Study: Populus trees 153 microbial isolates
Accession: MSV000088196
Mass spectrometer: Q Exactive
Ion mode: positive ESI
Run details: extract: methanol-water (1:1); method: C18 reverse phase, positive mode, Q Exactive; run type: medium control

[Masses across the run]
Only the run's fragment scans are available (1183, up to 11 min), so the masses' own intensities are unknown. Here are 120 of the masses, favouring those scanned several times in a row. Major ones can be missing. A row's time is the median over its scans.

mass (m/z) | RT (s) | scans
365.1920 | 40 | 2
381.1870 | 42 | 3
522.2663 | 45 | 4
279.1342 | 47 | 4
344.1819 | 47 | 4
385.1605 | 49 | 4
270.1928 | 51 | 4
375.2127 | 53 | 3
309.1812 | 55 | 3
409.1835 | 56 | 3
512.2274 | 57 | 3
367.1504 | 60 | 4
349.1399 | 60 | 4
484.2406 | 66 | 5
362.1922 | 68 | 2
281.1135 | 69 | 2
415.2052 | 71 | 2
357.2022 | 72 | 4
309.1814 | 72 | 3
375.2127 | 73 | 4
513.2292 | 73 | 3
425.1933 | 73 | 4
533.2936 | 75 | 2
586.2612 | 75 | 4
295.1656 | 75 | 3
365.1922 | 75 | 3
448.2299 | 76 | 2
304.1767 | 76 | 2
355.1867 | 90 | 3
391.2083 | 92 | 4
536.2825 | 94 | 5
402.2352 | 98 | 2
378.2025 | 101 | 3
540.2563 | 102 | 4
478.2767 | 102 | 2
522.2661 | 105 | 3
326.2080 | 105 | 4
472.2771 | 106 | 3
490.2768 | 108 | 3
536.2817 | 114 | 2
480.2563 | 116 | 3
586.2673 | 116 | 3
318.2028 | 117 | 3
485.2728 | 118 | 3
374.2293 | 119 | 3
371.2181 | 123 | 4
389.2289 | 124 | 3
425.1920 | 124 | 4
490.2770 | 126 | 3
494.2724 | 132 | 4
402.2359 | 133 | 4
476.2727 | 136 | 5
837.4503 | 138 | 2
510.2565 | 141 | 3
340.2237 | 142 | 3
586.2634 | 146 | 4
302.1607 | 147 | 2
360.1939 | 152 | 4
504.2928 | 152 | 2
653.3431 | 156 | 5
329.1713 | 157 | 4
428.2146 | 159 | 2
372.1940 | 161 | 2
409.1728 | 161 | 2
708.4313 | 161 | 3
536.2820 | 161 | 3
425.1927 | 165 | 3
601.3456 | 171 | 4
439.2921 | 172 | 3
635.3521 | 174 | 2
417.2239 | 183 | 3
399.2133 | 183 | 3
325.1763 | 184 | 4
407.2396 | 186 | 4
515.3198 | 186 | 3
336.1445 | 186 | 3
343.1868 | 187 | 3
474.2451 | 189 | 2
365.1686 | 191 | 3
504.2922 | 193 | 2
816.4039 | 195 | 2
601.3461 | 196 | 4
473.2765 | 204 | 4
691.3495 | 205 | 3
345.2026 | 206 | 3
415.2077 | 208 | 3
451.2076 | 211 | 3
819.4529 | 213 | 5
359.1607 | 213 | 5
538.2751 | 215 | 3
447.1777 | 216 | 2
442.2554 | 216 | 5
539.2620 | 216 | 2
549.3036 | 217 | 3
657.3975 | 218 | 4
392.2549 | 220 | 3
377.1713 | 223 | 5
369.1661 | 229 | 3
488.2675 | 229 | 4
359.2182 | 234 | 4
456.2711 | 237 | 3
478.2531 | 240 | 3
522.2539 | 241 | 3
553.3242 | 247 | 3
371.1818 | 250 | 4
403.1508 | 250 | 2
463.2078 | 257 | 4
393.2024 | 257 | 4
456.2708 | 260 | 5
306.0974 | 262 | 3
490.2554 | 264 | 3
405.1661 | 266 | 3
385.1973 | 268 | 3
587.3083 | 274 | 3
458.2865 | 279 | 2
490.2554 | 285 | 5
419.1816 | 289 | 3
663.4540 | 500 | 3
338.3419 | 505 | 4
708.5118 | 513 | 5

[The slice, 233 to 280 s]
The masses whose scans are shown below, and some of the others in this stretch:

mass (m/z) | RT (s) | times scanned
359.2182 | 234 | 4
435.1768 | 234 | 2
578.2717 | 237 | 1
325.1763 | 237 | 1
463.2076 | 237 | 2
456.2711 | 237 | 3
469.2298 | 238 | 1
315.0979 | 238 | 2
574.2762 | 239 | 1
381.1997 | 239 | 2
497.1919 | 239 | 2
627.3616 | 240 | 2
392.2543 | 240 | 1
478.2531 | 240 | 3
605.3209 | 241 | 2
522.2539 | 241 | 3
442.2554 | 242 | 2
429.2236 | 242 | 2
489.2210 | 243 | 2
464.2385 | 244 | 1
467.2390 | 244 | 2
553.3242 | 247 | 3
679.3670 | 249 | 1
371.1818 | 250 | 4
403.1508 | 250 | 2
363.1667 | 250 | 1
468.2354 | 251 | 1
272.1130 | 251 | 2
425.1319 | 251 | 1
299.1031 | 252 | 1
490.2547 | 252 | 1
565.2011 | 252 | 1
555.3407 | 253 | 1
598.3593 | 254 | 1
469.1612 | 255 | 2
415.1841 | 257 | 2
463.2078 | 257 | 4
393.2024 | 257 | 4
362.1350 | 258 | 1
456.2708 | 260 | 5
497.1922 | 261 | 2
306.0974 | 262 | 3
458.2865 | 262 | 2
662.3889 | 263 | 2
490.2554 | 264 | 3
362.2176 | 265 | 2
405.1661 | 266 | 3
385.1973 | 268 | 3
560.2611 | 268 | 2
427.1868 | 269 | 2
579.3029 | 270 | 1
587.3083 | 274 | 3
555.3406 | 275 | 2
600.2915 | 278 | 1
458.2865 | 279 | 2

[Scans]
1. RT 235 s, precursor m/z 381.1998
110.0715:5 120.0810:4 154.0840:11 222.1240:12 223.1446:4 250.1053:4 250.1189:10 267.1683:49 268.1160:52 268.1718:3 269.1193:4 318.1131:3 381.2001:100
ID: Likely formula C17H30N2O6 ([M+Na]+, ion C17H30N2NaO6+). Estimated probability 0.92. Class: Carboxylic acids and derivatives. This scan alone may not settle the call.
Ranked candidates for C17H30N2O6 [M+Na]+: CC(C)CC(NC(=O)C(CC(C)C)NC(=O)CCCC(=O)O)C(=O)O (in silico), p=13%; none of these, p=87%

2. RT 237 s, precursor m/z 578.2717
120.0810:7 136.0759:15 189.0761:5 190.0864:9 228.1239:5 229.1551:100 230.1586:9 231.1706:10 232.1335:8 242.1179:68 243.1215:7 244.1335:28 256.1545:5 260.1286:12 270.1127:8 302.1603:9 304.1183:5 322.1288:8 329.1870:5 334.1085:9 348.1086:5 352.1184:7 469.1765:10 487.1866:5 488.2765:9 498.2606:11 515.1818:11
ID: By mass alone: 136.0759 C8H10NO+. No formula scored well. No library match.

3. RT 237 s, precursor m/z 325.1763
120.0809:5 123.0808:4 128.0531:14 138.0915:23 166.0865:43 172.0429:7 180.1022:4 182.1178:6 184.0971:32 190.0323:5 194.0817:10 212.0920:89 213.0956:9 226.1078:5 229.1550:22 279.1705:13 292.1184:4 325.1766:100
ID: Neutral losses: CH2O2 to 279.1705. Best ion formula, uncertain: C16H25N2O5+. Estimated probability 0.85.

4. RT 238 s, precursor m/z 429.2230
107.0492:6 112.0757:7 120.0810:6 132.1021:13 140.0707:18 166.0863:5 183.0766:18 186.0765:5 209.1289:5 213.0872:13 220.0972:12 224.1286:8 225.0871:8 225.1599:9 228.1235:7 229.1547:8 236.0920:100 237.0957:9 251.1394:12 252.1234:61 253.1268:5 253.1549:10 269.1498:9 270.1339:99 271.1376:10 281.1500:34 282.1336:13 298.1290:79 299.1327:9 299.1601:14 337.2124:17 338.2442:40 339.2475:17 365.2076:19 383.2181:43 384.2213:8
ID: Neutral losses: CH2O2 to 383.2181, CH2O2 + H2O to 365.2076. Likely formula C20H32N2O8 ([M+H]+, ion C20H33N2O8+). Estimated probability 0.90.

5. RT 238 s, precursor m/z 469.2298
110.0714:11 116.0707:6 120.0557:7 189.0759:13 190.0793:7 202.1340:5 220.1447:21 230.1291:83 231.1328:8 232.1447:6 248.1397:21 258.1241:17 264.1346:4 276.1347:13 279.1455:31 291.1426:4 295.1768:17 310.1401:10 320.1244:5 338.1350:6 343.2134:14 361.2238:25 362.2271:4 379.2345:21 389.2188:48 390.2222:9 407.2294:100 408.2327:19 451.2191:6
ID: By mass alone: 120.0557 C6H6N3+, 116.0707 C5H10NO2+, 110.0714 C5H8N3+. Candidate ion formulas, none certain: C21H33N4O8+, score 0.29. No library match.

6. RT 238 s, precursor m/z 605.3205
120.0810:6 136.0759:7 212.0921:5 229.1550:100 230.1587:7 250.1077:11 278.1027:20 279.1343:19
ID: Assigned product ions: 279.1343 C14H19N2O4+, 278.1027 C14H16NO5+, 250.1077 C13H16NO4+, 229.1550 C11H21N2O3+, 212.0921 C10H14NO4+, 136.0759 C8H10NO+. Best ion formula, uncertain: C30H45N4O9+. Estimated probability 0.58.

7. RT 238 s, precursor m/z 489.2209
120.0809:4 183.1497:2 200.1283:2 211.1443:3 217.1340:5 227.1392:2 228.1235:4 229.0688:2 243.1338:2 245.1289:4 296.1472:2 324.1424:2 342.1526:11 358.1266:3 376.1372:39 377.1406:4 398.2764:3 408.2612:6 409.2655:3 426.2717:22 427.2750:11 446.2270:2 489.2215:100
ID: Likely formula C23H34N2O8 ([M+Na]+, ion C23H34N2NaO8+). This ion alone may not settle the call. Estimated probability 0.84.

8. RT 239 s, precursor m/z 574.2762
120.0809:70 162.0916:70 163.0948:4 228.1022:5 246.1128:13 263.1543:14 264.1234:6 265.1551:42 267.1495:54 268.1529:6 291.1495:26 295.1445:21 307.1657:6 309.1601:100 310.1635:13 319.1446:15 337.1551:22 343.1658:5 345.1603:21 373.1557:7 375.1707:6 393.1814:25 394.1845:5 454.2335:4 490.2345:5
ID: Likely formula C29H39N3O9 ([M+H]+, ion C29H40N3O9+). Estimated probability 0.88.

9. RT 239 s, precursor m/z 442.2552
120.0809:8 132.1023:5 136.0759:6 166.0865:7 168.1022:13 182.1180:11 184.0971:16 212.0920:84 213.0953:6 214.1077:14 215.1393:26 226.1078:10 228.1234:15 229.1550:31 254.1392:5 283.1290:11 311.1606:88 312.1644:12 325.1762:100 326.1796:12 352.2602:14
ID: Likely formula C21H35N3O7 ([M+H]+, ion C21H36N3O7+). Estimated probability 0.88.

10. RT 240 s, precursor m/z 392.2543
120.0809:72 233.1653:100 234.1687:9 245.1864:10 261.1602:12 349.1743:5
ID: Fragment formulas: 261.1602 C15H21N2O2+, 233.1653 C14H21N2O+. [M+H]+ of C21H33N3O4; a weak lead is Phe-Leu-Leu, CC(C)CC(NC(=O)C(CC(C)C)NC(=O)C(N)Cc1ccccc1)C(=O)O or something close to it. Estimated probability 0.53. Class: Polypeptides.
Ranked candidates for C21H33N3O4 [M+H]+: Phe-Leu-Leu, CC(C)CC(NC(=O)C(CC(C)C)NC(=O)C(N)Cc1ccccc1)C(=O)O, p=34%; Phe-Leu-Ile, CCC(C)C(NC(=O)C(CC(C)C)NC(=O)C(N)Cc1ccccc1)C(=O)O, p=14%; Phe-Ile-Leu, CCC(C)C(NC(=O)C(N)Cc1ccccc1)C(=O)NC(CC(C)C)C(=O)O, p=8%; Phe-Ile-Ile, CCC(C)C(NC(=O)C(NC(=O)C(N)Cc1ccccc1)C(C)CC)C(=O)O, p=5%; none of these, p=39%

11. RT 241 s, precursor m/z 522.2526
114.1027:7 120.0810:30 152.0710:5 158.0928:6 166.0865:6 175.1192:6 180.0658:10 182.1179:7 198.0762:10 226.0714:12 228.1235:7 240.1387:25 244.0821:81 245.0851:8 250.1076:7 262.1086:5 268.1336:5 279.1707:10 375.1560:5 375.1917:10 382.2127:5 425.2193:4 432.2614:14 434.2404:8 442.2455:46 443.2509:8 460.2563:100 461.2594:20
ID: By mass alone: 158.0928 C6H12N3O2+, 152.0710 C8H10NO2+, 114.1027 C5H12N3+. No formula scored well. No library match.

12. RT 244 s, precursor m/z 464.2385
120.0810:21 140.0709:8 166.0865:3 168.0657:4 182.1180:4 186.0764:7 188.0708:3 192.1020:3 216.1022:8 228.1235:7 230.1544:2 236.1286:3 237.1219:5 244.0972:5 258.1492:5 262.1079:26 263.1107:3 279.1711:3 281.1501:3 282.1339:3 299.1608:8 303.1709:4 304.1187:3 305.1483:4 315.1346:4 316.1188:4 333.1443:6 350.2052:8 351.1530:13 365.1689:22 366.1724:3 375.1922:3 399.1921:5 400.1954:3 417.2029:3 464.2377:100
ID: Appears at about the same time as scan 9, and the two masses fit one molecule, C21H35N3O7, as [M+H]+ there and [M+Na]+ here. That would make the ion C21H35N3NaO7+.

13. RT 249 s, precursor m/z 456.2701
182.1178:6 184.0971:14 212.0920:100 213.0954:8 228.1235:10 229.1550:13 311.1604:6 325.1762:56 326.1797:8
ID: Likely formula C22H37N3O7 ([M+H]+, ion C22H38N3O7+). Estimated probability 0.88.

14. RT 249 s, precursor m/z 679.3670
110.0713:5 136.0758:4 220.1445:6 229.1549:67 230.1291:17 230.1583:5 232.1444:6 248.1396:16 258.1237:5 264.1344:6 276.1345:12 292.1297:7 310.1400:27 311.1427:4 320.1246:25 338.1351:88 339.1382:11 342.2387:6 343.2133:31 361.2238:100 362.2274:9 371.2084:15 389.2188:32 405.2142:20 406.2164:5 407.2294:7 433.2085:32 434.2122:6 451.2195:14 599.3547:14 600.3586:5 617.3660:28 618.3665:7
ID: No formula scored well. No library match.

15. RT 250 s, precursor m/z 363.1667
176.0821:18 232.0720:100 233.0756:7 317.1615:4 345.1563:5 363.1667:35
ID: Best ion formula, uncertain: C17H23N4O5+. Estimated probability 0.69.

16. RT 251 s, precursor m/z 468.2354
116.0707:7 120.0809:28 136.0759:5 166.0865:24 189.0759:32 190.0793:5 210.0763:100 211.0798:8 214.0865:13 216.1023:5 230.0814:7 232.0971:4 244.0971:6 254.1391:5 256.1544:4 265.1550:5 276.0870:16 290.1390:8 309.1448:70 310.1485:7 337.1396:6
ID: Best ion formula, uncertain: C22H34N3O8+. This scan alone may not settle the call. Estimated probability 0.50.

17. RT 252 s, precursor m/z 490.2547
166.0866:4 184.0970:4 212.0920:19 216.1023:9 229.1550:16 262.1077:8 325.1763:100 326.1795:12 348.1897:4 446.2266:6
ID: Likely formula C25H35N3O7 ([M+H]+, ion C25H36N3O7+). Estimated probability 0.77.

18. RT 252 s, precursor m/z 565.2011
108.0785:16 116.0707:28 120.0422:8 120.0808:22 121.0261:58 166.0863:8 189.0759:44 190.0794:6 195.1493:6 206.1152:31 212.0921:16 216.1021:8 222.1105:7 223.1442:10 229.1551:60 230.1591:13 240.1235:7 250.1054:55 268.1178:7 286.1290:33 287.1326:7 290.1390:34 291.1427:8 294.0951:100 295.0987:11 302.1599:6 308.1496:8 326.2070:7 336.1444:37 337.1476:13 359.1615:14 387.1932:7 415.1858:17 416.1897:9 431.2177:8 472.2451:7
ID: Best ion formula, uncertain: C24H34N2NaO12+. This scan alone may not settle the call. Estimated probability 0.70.

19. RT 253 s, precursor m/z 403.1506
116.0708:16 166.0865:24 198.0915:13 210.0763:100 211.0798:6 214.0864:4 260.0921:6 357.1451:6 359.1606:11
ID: Neutral losses: CO2 to 359.1606. Fragment formulas: 210.0763 C10H12NO4+, 198.0915 C13H12NO+, 166.0865 C9H12NO2+, 116.0708 C5H10NO2+. Likely formula C20H22N2O7 ([M+H]+, ion C20H23N2O7+). Estimated probability 0.86. Class: Carboxylic acids and derivatives.

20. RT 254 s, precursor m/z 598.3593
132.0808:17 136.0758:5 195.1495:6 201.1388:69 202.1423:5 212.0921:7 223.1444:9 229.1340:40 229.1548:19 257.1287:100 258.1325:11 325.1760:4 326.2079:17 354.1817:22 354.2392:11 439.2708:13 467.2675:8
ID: Peaks explained: 354.1817 C20H24N3O3+, 326.2079 C16H28N3O4+, 257.1287 C15H17N2O2+, 229.1548 C11H21N2O3+, 229.1340 C14H17N2O+, 201.1388 C13H17N2+. Likely formula C32H47N5O6 ([M+H]+, ion C32H48N5O6+). Estimated probability 0.77.

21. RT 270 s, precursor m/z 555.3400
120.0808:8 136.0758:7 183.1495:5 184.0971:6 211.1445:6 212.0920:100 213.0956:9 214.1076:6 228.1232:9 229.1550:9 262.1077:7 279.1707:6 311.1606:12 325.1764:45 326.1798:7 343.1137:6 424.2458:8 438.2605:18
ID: Likely formula C27H46N4O8 ([M+H]+, ion C27H47N4O8+). Estimated probability 0.71.

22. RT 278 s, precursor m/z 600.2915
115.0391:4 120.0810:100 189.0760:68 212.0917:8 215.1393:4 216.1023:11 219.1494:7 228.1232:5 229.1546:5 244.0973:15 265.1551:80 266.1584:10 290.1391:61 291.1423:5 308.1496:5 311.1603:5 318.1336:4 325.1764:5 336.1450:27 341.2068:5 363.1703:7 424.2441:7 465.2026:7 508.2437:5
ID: Candidate ion formulas, none certain: C31H42N3O9+, score 0.21. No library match.

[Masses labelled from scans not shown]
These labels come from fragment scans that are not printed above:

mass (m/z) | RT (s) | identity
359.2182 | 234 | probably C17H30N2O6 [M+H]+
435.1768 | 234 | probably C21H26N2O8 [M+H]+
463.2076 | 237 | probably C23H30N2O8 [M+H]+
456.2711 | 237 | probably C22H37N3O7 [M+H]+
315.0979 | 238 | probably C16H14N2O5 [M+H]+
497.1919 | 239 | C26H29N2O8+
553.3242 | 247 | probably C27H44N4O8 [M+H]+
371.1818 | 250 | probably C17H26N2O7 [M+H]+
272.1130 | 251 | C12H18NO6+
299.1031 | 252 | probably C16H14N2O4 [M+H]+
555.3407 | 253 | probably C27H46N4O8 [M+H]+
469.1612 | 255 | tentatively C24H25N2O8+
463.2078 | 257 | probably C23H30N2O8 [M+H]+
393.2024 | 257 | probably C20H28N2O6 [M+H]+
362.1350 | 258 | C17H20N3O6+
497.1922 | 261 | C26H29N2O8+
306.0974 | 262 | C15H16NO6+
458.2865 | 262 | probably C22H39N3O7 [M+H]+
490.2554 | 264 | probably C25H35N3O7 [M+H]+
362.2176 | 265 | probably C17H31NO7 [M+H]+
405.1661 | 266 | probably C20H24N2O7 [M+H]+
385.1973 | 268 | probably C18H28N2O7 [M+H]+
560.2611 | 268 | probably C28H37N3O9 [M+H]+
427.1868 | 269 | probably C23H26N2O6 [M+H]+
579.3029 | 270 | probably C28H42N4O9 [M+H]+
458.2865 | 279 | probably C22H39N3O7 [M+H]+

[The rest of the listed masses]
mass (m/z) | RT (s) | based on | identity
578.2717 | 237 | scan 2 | unknown
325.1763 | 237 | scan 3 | tentatively C16H25N2O5+
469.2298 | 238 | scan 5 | unknown
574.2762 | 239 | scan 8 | probably C29H39N3O9 [M+H]+
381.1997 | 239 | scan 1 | probably C17H30N2O6 [M+Na]+
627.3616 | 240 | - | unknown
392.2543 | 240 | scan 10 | tentatively Phe-Leu-Leu or an isomer, C21H33N3O4 [M+H]+
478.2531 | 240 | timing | probably [M+Na]+ of the molecule that gives 456.2711 (C22H37N3O7)
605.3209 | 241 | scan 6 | tentatively C30H45N4O9+
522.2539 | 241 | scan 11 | unknown
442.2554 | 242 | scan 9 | probably C21H35N3O7 [M+H]+
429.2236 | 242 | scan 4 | probably C20H32N2O8 [M+H]+
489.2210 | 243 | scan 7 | probably C23H34N2O8 [M+Na]+
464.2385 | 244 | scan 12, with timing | probably [M+Na]+ of the molecule that gives 442.2554 (C21H35N3O7)
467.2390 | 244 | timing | probably [M+H]+ of the molecule that gives 489.2210 (C23H34N2O8)
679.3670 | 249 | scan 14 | unknown
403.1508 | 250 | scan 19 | probably C20H22N2O7 [M+H]+
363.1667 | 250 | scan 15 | tentatively C17H23N4O5+
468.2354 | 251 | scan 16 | tentatively C22H34N3O8+
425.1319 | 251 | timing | probably [M+Na]+ of the molecule that gives 403.1508 (C20H22N2O7)
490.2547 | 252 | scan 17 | probably C25H35N3O7 [M+H]+
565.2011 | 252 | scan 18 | tentatively C24H34N2NaO12+
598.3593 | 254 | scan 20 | probably C32H47N5O6 [M+H]+
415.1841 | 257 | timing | probably [M+Na]+ of the molecule that gives 393.2024 (C20H28N2O6)
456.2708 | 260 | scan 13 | probably C22H37N3O7 [M+H]+
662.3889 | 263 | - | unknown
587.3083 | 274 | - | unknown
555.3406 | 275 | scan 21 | probably C27H46N4O8 [M+H]+
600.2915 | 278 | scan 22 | unknown

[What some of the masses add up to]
- At 237 s, 2 masses probably come from one molecule, C22H37N3O7: 456.2711 [M+H]+ and 478.2531 [M+Na]+.
- At 242 s, 2 masses probably come from one molecule, C21H35N3O7: 442.2554 [M+H]+ and 464.2385 [M+Na]+.
- At 243 s, 2 masses probably come from one molecule, C23H34N2O8: 489.2210 [M+Na]+ and 467.2390 [M+H]+.
- At 250 s, 2 masses probably come from one molecule, C20H22N2O7: 403.1508 [M+H]+ and 425.1319 [M+Na]+.
- At 257 s, 2 masses probably come from one molecule, C20H28N2O6: 393.2024 [M+H]+ and 415.1841 [M+Na]+.